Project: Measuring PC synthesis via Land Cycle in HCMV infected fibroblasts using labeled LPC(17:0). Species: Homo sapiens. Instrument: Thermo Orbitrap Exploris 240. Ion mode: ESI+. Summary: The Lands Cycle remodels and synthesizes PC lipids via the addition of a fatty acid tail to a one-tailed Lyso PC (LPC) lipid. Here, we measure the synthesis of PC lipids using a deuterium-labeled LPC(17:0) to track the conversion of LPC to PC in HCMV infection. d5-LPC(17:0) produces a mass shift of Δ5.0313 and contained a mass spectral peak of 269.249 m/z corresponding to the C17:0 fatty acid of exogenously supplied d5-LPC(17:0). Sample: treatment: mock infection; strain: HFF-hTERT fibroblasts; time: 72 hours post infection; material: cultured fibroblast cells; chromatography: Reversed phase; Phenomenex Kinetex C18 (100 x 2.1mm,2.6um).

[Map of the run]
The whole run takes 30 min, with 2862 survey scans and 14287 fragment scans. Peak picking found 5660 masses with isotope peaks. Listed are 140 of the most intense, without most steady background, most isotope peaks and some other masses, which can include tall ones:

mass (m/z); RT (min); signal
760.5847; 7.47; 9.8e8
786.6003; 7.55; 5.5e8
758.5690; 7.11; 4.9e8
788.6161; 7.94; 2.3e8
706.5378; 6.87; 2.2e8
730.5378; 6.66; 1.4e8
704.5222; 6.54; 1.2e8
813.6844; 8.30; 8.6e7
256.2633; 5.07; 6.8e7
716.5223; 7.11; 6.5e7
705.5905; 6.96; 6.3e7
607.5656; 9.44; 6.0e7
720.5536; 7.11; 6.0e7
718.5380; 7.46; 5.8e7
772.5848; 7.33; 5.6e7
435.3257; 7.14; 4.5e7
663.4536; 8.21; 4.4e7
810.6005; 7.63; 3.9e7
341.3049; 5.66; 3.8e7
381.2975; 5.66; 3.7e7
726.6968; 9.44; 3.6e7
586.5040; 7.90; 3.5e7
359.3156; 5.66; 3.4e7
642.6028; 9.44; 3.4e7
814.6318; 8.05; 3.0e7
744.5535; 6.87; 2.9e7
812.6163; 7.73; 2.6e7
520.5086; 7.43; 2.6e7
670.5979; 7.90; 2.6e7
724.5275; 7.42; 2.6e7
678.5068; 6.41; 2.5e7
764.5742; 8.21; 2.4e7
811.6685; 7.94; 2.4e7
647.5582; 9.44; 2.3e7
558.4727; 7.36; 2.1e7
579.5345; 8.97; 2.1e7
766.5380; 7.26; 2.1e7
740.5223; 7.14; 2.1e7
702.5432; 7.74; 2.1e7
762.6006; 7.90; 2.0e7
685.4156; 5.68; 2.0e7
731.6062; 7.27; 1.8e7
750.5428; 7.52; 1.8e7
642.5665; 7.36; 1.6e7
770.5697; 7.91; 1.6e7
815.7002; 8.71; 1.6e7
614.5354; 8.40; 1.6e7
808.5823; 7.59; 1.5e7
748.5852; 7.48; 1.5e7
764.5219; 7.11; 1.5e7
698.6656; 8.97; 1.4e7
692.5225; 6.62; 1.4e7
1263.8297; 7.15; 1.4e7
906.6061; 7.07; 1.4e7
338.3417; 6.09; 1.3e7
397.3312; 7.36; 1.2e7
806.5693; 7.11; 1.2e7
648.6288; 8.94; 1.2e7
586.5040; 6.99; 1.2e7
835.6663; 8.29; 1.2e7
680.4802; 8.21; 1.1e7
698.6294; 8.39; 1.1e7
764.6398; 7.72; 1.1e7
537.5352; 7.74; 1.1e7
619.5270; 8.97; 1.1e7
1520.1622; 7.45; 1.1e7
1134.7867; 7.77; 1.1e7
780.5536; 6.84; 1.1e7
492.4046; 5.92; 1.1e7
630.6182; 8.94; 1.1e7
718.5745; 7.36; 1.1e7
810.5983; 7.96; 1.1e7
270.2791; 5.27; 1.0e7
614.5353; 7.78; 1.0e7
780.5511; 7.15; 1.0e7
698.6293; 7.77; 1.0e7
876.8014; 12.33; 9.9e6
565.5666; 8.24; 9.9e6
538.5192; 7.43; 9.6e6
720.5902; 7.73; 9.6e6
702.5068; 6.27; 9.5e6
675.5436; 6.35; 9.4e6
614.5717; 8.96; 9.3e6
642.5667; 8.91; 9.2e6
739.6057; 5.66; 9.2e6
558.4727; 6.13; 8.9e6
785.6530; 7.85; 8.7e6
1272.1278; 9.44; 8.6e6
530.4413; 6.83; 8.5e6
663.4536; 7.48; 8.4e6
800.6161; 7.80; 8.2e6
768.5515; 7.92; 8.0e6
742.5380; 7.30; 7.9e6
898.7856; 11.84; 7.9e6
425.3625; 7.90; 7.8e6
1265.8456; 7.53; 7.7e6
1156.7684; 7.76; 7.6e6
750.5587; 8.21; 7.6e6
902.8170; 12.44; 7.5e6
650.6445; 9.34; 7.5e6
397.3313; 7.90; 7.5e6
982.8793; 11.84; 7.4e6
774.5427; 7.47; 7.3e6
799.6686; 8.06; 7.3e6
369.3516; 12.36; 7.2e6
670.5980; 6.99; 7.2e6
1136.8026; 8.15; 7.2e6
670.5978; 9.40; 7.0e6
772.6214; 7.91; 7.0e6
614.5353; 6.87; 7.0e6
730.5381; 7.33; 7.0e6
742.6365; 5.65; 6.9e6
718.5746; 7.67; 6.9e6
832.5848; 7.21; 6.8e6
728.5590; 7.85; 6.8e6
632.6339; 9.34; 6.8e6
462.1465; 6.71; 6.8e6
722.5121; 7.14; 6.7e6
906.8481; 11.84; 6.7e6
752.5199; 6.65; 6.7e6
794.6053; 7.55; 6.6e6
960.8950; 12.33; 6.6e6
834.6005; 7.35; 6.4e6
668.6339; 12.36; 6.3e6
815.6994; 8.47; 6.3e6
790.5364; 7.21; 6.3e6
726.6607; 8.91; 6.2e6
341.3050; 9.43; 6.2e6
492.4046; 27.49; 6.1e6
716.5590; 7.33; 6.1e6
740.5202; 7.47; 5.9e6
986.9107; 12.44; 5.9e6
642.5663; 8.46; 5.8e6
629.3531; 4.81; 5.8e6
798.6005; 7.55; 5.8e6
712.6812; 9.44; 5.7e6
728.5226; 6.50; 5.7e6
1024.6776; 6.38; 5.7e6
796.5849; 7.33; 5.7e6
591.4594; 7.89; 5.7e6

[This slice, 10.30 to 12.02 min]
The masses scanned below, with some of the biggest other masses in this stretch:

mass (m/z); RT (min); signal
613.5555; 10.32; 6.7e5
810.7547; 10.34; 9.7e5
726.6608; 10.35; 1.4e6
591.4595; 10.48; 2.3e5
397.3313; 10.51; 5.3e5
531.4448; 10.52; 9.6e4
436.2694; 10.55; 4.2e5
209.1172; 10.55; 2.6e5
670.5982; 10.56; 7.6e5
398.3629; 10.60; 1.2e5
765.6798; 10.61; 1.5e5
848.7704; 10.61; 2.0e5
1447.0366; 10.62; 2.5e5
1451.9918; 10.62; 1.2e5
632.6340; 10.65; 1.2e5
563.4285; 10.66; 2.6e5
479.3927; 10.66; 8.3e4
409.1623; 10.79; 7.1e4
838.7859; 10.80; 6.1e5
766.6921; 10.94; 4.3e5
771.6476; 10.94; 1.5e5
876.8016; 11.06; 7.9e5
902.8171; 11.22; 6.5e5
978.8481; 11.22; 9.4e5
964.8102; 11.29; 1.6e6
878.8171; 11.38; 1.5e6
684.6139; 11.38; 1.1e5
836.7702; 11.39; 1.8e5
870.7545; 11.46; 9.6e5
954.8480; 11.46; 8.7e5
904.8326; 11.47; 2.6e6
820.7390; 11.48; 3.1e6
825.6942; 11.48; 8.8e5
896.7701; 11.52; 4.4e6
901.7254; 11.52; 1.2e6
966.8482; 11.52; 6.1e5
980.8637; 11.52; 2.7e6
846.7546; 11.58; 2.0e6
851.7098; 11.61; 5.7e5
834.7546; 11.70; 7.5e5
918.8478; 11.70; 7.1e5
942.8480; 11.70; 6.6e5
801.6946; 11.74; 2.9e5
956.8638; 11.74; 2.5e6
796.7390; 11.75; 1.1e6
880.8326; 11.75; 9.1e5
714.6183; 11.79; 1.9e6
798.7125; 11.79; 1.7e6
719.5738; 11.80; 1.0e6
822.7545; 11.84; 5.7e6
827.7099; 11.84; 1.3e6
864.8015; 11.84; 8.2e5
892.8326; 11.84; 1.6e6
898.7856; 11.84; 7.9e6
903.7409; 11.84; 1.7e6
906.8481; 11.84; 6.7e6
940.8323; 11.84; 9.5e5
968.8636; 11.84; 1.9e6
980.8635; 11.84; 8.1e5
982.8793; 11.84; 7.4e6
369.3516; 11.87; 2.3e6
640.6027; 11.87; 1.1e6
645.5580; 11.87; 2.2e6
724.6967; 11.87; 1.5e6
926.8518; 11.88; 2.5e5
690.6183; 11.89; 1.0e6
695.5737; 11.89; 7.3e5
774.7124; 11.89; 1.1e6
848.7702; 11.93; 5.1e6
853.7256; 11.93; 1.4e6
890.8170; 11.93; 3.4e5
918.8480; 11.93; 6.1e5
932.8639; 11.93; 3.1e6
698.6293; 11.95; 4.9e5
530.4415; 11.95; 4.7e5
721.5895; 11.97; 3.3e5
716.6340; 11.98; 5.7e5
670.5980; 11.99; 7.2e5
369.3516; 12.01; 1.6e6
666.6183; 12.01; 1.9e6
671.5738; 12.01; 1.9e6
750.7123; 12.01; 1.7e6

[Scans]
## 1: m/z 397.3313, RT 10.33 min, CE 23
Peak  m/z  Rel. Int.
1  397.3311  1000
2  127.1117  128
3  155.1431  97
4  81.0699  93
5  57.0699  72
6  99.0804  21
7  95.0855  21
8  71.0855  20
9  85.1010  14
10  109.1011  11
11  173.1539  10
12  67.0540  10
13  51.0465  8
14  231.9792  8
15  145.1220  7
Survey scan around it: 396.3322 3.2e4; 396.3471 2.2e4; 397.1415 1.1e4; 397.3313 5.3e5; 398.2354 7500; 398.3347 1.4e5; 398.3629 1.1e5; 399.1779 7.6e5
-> The ion is C24H45O4+. Class: Fatty Acyls.
Annotated peaks:
  57.0699 C4H9+
  67.0540 C5H7+
  71.0855 C5H11+
  81.0699 C6H9+
  85.1010 C6H13+
  95.0855 C7H11+
  99.0804 C6H11O+
  109.1011 C8H13+
  127.1117 C8H15O+
  145.1220 C8H17O2+
  155.1431 C10H19O+
  173.1539 C10H21O2+
  397.3311 C24H45O4+ precursor

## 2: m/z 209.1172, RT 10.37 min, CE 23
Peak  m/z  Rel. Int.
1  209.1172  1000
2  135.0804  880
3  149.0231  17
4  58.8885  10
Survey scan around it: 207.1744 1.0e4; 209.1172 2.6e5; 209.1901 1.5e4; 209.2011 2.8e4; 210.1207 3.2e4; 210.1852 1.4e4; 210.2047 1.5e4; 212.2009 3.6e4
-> The ion is C12H17O3+.
Annotated peaks:
  135.0804 C9H11O+
  209.1172 C12H17O3+ precursor

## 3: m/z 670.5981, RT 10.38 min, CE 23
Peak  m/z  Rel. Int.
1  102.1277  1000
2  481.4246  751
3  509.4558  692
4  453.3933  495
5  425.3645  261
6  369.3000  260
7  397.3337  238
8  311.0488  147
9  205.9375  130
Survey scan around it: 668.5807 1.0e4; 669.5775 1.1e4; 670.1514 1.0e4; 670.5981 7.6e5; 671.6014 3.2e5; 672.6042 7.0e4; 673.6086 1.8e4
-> The ion is C40H80NO6+. Class: Glycerolipids.
Annotated peaks:
  369.3000 C22H41O4+
  453.3933 C28H53O4+
  481.4246 C30H57O4+
  509.4558 C32H61O4+

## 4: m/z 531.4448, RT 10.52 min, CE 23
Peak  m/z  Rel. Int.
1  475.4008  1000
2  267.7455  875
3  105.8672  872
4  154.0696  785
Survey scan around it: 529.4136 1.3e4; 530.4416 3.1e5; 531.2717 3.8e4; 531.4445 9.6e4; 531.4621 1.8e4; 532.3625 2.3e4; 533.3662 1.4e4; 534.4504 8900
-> Best ion formula, uncertain: C30H60NO6+. What was isolated is the M+1 isotope of that ion.

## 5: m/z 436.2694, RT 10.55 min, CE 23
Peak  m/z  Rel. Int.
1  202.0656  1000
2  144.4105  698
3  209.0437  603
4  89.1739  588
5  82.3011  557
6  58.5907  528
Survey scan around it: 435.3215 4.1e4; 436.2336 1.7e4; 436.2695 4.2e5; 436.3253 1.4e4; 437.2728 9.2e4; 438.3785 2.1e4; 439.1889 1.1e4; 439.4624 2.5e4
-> Best ion formula, uncertain: C24H38NO6+. A better scan would help confirm this. Much of the strong signal is not assigned to this ion.

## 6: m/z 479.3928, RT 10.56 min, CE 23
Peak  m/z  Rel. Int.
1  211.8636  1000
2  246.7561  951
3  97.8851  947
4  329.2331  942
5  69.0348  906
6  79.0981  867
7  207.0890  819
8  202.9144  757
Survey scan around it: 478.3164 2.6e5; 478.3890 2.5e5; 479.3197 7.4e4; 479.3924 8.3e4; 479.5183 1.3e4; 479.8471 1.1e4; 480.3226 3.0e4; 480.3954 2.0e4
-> Best ion formula, uncertain: C29H52NO4+. What was isolated is the M+1 isotope of that ion. The spectrum may be mixed.

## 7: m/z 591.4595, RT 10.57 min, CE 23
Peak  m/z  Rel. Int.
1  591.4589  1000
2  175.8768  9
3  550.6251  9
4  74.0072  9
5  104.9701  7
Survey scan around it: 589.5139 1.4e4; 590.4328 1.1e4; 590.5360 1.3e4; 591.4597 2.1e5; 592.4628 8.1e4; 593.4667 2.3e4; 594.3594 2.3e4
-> Best ion formula, uncertain: C34H64NaO6+. A better scan would help confirm this.

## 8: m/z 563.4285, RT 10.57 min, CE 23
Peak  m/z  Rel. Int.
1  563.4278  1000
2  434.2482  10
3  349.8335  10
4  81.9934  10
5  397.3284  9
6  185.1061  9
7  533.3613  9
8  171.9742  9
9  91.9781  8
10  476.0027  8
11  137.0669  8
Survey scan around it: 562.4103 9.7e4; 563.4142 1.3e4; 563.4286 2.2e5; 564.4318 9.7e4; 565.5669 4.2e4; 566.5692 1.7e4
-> The ion is C32H60NaO6+. This ion alone may not settle the call.

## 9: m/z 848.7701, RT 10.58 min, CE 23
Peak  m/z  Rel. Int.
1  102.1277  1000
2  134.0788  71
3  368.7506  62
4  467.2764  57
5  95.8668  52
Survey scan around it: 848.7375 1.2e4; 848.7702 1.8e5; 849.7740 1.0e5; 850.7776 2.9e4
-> Best ion formula, uncertain: C53H102NO6+.

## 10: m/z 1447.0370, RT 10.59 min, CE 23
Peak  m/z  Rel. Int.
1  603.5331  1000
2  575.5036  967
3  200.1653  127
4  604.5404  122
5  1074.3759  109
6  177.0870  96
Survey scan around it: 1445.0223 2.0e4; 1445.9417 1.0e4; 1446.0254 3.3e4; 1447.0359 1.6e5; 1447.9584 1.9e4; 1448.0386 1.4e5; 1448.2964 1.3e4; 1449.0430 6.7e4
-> Best ion formula, uncertain: C79H150NO17P2+. Much of the strong signal is not assigned to this ion.

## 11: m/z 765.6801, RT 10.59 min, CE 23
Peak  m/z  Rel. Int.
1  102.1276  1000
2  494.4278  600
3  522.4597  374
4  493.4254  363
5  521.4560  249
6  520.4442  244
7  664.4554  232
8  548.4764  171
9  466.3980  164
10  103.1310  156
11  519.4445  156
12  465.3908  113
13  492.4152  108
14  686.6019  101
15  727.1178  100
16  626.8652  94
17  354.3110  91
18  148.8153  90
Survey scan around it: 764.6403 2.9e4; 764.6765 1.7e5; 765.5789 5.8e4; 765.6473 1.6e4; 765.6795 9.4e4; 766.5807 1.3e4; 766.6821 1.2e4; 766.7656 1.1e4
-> The ion is C47H90NO6+. What was isolated is the M+1 isotope of that ion.

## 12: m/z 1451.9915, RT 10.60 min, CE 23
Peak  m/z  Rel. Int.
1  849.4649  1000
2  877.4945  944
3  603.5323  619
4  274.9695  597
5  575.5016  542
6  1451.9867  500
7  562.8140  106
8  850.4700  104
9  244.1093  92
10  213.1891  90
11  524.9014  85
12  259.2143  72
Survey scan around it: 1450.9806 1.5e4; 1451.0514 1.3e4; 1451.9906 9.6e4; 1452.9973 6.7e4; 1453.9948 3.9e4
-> Best ion formula, uncertain: C79H146NaO17P2+. Much of the strong signal is not assigned to this ion.

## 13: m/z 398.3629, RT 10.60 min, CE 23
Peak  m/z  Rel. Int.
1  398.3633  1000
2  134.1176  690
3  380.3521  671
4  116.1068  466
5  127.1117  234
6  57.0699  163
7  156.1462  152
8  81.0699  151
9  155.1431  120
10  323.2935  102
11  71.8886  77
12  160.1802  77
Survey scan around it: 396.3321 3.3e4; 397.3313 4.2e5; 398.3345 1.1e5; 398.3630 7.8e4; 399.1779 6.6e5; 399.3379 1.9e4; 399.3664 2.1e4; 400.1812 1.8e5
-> Tentatively the lipid FA 18:1 amide of diisopropanolamine (C24H47NO3, [M+H]+). The spectrum may be mixed.
Annotated peaks:
  57.0699 C4H9+
  81.0699 C6H9+
  116.1068 C6H14NO+
  127.1117 C8H15O+
  134.1176 C6H16NO2+
  155.1431 C10H19O+
  323.2935 C21H39O2+
  380.3521 C24H46NO2+
  398.3633 C24H48NO3+ precursor

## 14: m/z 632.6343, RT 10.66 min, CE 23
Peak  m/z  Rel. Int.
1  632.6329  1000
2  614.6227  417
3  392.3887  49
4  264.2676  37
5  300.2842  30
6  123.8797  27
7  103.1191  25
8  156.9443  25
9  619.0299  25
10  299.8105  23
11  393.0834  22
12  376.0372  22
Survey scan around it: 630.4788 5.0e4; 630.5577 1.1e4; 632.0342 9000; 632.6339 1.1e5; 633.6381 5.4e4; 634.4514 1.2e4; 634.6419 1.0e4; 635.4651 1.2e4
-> Best ion formula, uncertain: C42H82NO2+. A better scan would help confirm this.
Annotated peaks:
  264.2676 C18H34N+
  392.3887 C26H50NO+
  614.6227 C42H80NO+
  632.6329 C42H82NO2+ precursor

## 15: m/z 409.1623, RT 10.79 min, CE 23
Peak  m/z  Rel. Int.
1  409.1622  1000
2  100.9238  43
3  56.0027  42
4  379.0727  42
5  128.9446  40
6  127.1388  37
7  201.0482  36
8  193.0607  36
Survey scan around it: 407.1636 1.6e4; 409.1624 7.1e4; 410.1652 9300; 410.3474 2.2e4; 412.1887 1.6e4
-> Best ion formula, uncertain: C22H26NaO6+. This ion alone may not settle the call.

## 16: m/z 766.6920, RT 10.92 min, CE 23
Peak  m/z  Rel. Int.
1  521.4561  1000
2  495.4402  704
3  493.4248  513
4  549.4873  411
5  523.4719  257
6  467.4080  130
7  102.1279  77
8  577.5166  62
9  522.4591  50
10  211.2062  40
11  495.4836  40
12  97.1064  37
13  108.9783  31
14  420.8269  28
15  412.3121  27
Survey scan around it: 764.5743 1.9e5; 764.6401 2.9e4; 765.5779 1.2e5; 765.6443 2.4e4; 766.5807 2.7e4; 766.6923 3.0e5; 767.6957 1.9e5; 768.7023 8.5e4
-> triacylglycerol; TG 44:1; C47H88O6; [M+NH4]+.
Annotated peaks:
  102.1279 C6H16N+
  211.2062 C14H27O+
  467.4080 C29H55O4+
  493.4248 C31H57O4+
  495.4402 C31H59O4+
  521.4561 C33H61O4+
  523.4719 C33H63O4+
  549.4873 C35H65O4+

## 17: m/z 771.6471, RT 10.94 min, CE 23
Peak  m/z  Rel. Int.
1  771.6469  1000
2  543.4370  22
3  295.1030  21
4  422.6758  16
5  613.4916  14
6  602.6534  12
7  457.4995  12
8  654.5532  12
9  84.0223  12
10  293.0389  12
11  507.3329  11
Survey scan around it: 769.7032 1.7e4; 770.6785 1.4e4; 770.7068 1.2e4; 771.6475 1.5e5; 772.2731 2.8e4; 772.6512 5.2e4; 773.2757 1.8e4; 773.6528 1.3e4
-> Appears at about the same time as scan 16, and the two masses fit one molecule, C47H88O6, as [M+NH4]+ there and [M+Na]+ here. So this ion is probably C47H88NaO6+.

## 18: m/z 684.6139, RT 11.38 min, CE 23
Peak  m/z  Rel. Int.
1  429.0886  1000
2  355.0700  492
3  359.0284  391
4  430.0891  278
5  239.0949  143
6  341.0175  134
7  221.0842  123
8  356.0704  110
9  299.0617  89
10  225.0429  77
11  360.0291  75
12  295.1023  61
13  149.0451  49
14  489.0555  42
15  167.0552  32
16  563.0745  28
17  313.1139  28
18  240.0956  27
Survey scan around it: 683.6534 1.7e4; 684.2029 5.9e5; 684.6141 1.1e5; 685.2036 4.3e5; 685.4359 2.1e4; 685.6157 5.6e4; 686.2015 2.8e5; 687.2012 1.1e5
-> Likely siloxane background ion. The spectrum may be mixed.

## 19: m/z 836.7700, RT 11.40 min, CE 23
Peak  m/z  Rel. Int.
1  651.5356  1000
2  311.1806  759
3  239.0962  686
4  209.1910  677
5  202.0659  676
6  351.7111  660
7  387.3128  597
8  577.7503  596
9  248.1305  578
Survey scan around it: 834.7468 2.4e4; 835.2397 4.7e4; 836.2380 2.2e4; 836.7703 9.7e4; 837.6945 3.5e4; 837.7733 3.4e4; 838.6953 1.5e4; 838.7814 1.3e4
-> Best ion formula, uncertain: C52H102NO6+.

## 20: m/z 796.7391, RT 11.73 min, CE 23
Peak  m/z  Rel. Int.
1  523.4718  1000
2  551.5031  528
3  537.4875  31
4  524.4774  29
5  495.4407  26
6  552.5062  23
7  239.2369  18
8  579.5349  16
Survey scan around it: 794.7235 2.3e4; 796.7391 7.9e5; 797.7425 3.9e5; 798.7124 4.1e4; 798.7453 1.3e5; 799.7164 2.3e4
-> Level 3: TG 46:0 | C49H94O6 | [M+NH4]+.
Annotated peaks:
  523.4718 C33H63O4+
  551.5031 C35H67O4+

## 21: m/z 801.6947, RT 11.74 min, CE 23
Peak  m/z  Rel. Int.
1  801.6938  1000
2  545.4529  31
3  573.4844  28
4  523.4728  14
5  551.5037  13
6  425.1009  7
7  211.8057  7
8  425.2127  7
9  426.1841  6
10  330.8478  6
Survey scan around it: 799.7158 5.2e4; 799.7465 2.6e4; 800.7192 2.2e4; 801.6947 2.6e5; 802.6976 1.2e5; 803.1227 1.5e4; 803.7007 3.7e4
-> Comes out with scan 20, and the two masses fit one molecule, C49H94O6, as [M+NH4]+ there and [M+Na]+ here. So this ion is probably C49H94NaO6+.
Annotated peaks:
  523.4728 C33H63O4+
  545.4529 C33H62NaO4+
  551.5037 C35H67O4+
  573.4844 C35H66NaO4+
  801.6938 C49H94NaO6+ precursor

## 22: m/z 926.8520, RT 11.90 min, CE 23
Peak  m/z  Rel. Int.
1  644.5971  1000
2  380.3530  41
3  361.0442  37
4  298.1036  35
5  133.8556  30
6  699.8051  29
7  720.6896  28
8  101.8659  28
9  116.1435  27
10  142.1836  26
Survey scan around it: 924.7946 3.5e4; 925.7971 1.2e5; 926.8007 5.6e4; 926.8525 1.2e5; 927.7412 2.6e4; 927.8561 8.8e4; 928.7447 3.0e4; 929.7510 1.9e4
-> Best ion formula, uncertain: C60H112NO5+. A better scan would help confirm this.
Annotated peaks:
  380.3530 C24H46NO2+
  644.5971 C42H78NO3+

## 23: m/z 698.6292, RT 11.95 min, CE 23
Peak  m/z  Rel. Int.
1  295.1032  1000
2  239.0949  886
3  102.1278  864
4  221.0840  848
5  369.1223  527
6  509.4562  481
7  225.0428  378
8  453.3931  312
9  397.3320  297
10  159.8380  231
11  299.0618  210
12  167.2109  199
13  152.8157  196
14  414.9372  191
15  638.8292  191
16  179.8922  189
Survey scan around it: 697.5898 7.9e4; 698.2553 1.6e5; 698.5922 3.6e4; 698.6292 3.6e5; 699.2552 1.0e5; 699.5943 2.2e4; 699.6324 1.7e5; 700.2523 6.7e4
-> The ion is C42H84NO6+. A better scan would help confirm this.

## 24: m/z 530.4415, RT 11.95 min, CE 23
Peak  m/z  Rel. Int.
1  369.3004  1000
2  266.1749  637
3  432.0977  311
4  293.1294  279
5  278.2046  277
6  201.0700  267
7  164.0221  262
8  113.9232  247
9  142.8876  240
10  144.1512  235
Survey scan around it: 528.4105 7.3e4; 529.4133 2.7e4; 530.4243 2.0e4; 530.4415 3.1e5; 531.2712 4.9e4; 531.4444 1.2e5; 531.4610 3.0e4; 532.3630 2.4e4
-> Best ion formula, uncertain: C30H60NO6+.

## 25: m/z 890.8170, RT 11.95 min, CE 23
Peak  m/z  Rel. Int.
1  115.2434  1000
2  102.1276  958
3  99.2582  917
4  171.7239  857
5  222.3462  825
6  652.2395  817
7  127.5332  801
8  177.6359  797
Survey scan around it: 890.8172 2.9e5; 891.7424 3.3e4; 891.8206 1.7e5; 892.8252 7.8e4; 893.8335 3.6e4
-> Best ion formula, uncertain: C56H108NO6+. A better scan would help confirm this. Much of the strong signal is not assigned to this ion.

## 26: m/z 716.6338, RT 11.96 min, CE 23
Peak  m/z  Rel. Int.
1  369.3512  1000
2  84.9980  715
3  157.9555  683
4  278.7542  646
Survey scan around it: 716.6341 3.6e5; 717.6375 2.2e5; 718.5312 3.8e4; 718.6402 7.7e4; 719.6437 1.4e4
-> Tentatively the lipid CE 22:5 (C49H78O2, [M+NH4]+). Much of the strong signal is not assigned to this ion.

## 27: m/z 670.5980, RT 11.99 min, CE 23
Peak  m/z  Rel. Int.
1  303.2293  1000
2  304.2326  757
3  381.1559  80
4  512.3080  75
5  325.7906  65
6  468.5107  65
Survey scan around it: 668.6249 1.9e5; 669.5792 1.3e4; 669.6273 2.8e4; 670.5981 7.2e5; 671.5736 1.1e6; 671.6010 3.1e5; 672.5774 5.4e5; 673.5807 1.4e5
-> The ion is C40H80NO6+. A better scan would help confirm this.

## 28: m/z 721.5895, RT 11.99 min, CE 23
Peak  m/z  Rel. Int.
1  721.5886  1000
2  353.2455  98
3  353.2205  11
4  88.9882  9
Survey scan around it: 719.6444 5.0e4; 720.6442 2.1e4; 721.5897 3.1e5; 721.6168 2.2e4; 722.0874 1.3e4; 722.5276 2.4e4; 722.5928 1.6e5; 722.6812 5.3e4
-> Comes out with scan 26, and the two masses fit one molecule, C49H78O2, as [M+NH4]+ there and [M+Na]+ here. Tentatively the lipid CE 22:5 (C49H78O2, [M+Na]+). A better scan would help confirm this.
Annotated peaks:
  353.2455 C22H34NaO2+
  721.5886 C49H78NaO2+ precursor

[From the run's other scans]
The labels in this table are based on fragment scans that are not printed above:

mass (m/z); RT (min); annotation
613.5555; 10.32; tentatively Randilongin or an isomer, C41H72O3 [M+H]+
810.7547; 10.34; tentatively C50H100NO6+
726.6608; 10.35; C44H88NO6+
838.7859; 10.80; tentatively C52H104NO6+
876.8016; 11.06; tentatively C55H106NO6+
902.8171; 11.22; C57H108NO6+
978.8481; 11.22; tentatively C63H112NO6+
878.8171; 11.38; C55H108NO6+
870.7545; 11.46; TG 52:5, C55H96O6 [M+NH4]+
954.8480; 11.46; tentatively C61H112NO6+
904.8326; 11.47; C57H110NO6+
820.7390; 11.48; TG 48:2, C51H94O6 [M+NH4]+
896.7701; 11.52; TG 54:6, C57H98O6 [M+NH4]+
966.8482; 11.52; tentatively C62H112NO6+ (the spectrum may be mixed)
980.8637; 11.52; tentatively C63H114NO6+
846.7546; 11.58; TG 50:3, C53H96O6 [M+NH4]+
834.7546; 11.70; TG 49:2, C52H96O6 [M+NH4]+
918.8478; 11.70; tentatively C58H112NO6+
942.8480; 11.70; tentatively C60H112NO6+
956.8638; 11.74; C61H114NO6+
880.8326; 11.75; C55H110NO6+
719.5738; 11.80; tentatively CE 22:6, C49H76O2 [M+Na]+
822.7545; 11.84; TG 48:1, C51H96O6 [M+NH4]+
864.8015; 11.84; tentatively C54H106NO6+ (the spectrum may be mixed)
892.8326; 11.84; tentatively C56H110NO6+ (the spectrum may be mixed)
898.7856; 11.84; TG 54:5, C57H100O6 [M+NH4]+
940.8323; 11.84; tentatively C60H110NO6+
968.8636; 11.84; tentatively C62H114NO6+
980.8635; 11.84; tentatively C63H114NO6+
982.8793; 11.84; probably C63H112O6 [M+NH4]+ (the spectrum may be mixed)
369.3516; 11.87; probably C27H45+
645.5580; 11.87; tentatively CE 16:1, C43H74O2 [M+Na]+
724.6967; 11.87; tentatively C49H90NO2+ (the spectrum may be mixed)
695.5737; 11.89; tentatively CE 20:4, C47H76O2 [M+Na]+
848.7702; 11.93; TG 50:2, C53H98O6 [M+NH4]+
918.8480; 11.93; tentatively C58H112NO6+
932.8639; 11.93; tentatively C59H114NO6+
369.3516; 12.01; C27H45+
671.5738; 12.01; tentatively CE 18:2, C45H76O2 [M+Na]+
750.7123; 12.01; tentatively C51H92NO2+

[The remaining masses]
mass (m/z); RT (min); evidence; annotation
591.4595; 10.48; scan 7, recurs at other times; tentatively C34H64NaO6+ (perhaps background, or a peak's tail)
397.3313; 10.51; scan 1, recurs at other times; C24H45O4+ (perhaps background, or a peak's tail)
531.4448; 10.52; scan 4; perhaps an isotope peak of C30H60NO6+
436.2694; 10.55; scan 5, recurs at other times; tentatively C24H38NO6+ (the spectrum may be mixed) (perhaps background, or a peak's tail)
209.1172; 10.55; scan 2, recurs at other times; C12H17O3+ (perhaps background, or a peak's tail)
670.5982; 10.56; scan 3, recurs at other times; C40H80NO6+ (perhaps background, or a peak's tail)
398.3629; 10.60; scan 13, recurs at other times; tentatively FA 18:1 amide of diisopropanolamine, C24H47NO3 [M+H]+ (the spectrum may be mixed), usually a lab contaminant (perhaps background, or a peak's tail)
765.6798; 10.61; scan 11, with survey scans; probably an isotope peak of 764.6765
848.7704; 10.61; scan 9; tentatively C53H102NO6+
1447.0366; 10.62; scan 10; tentatively C79H150NO17P2+ (the spectrum may be mixed)
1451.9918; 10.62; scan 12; tentatively C79H146NaO17P2+ (the spectrum may be mixed)
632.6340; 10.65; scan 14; tentatively C42H82NO2+
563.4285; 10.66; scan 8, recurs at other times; probably C32H60NaO6+ (perhaps background, or a peak's tail)
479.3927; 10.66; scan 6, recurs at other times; perhaps an isotope peak of C29H52NO4+ (perhaps background, or a peak's tail)
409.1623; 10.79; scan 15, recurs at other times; tentatively C22H26NaO6+ (perhaps background, or a peak's tail)
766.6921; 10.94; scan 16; TG 44:1, C47H88O6 [M+NH4]+
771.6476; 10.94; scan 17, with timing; probably [M+Na]+ of the molecule that gives 766.6921 (TG 44:1)
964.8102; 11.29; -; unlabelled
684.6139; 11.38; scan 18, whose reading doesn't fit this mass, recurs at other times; unlabelled (perhaps background, or a peak's tail)
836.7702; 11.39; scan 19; tentatively C52H102NO6+
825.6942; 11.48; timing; probably [M+Na]+ of the molecule that gives 820.7390 (TG 48:2)
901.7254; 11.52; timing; probably [M+Na]+ of the molecule that gives 896.7701 (TG 54:6)
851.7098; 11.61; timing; probably [M+Na]+ of the molecule that gives 846.7546 (TG 50:3)
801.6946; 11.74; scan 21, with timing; probably [M+Na]+ of the molecule that gives 796.7390 (TG 46:0)
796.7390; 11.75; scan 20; TG 46:0, C49H94O6 [M+NH4]+
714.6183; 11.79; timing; probably [M+NH4]+ of the molecule that gives 719.5738 (tentatively CE 22:6)
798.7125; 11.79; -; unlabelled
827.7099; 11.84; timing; probably [M+Na]+ of the molecule that gives 822.7545 (TG 48:1)
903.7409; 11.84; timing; probably [M+Na]+ of the molecule that gives 898.7856 (TG 54:5)
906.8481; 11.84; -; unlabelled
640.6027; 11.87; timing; probably [M+NH4]+ of the molecule that gives 645.5580 (tentatively CE 16:1)
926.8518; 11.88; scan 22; tentatively C60H112NO5+
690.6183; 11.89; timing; probably [M+NH4]+ of the molecule that gives 695.5737 (tentatively CE 20:4)
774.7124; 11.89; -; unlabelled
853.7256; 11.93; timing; probably [M+Na]+ of the molecule that gives 848.7702 (TG 50:2)
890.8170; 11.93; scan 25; tentatively C56H108NO6+ (the spectrum may be mixed)
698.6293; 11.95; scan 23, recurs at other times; probably C42H84NO6+ (perhaps background, or a peak's tail)
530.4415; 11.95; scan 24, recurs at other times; tentatively C30H60NO6+ (perhaps background, or a peak's tail)
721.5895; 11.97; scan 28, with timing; probably [M+Na]+ of the molecule that gives 716.6340 (tentatively CE 22:5)
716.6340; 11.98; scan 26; tentatively CE 22:5, C49H78O2 [M+NH4]+ (the spectrum may be mixed)
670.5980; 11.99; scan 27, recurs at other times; probably C40H80NO6+ (perhaps background, or a peak's tail)
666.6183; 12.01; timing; probably [M+NH4]+ of the molecule that gives 671.5738 (tentatively CE 18:2)

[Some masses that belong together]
- At 10.94 min, 2 masses probably come from one molecule, TG 44:1 (C47H88O6): 766.6921 [M+NH4]+ and 771.6476 [M+Na]+.
- At 11.48 min, 2 masses probably come from one molecule, TG 48:2 (C51H94O6): 820.7390 [M+NH4]+ and 825.6942 [M+Na]+.
- At 11.52 min, 2 masses probably come from one molecule, TG 54:6 (C57H98O6): 896.7701 [M+NH4]+ and 901.7254 [M+Na]+.
- At 11.58 min, 2 masses probably come from one molecule, TG 50:3 (C53H96O6): 846.7546 [M+NH4]+ and 851.7098 [M+Na]+.
- At 11.75 min, 2 masses probably come from one molecule, TG 46:0 (C49H94O6): 796.7390 [M+NH4]+ and 801.6946 [M+Na]+.
- At 11.80 min, 2 masses probably come from one molecule, tentatively CE 22:6 (C49H76O2): 719.5738 [M+Na]+ and 714.6183 [M+NH4]+.
- At 11.84 min, 2 masses probably come from one molecule, TG 54:5 (C57H100O6): 898.7856 [M+NH4]+ and 903.7409 [M+Na]+.
- At 11.84 min, 2 masses probably come from one molecule, TG 48:1 (C51H96O6): 822.7545 [M+NH4]+ and 827.7099 [M+Na]+.
- At 11.87 min, 2 masses probably come from one molecule, tentatively CE 16:1 (C43H74O2): 645.5580 [M+Na]+ and 640.6027 [M+NH4]+.
- At 11.89 min, 2 masses probably come from one molecule, tentatively CE 20:4 (C47H76O2): 695.5737 [M+Na]+ and 690.6183 [M+NH4]+.
- At 11.93 min, 2 masses probably come from one molecule, TG 50:2 (C53H98O6): 848.7702 [M+NH4]+ and 853.7256 [M+Na]+.
- At 11.98 min, 2 masses probably come from one molecule, tentatively CE 22:5 (C49H78O2): 716.6340 [M+NH4]+ and 721.5895 [M+Na]+.
- At 12.01 min, 2 masses probably come from one molecule, tentatively CE 18:2 (C45H76O2): 671.5738 [M+Na]+ and 666.6183 [M+NH4]+.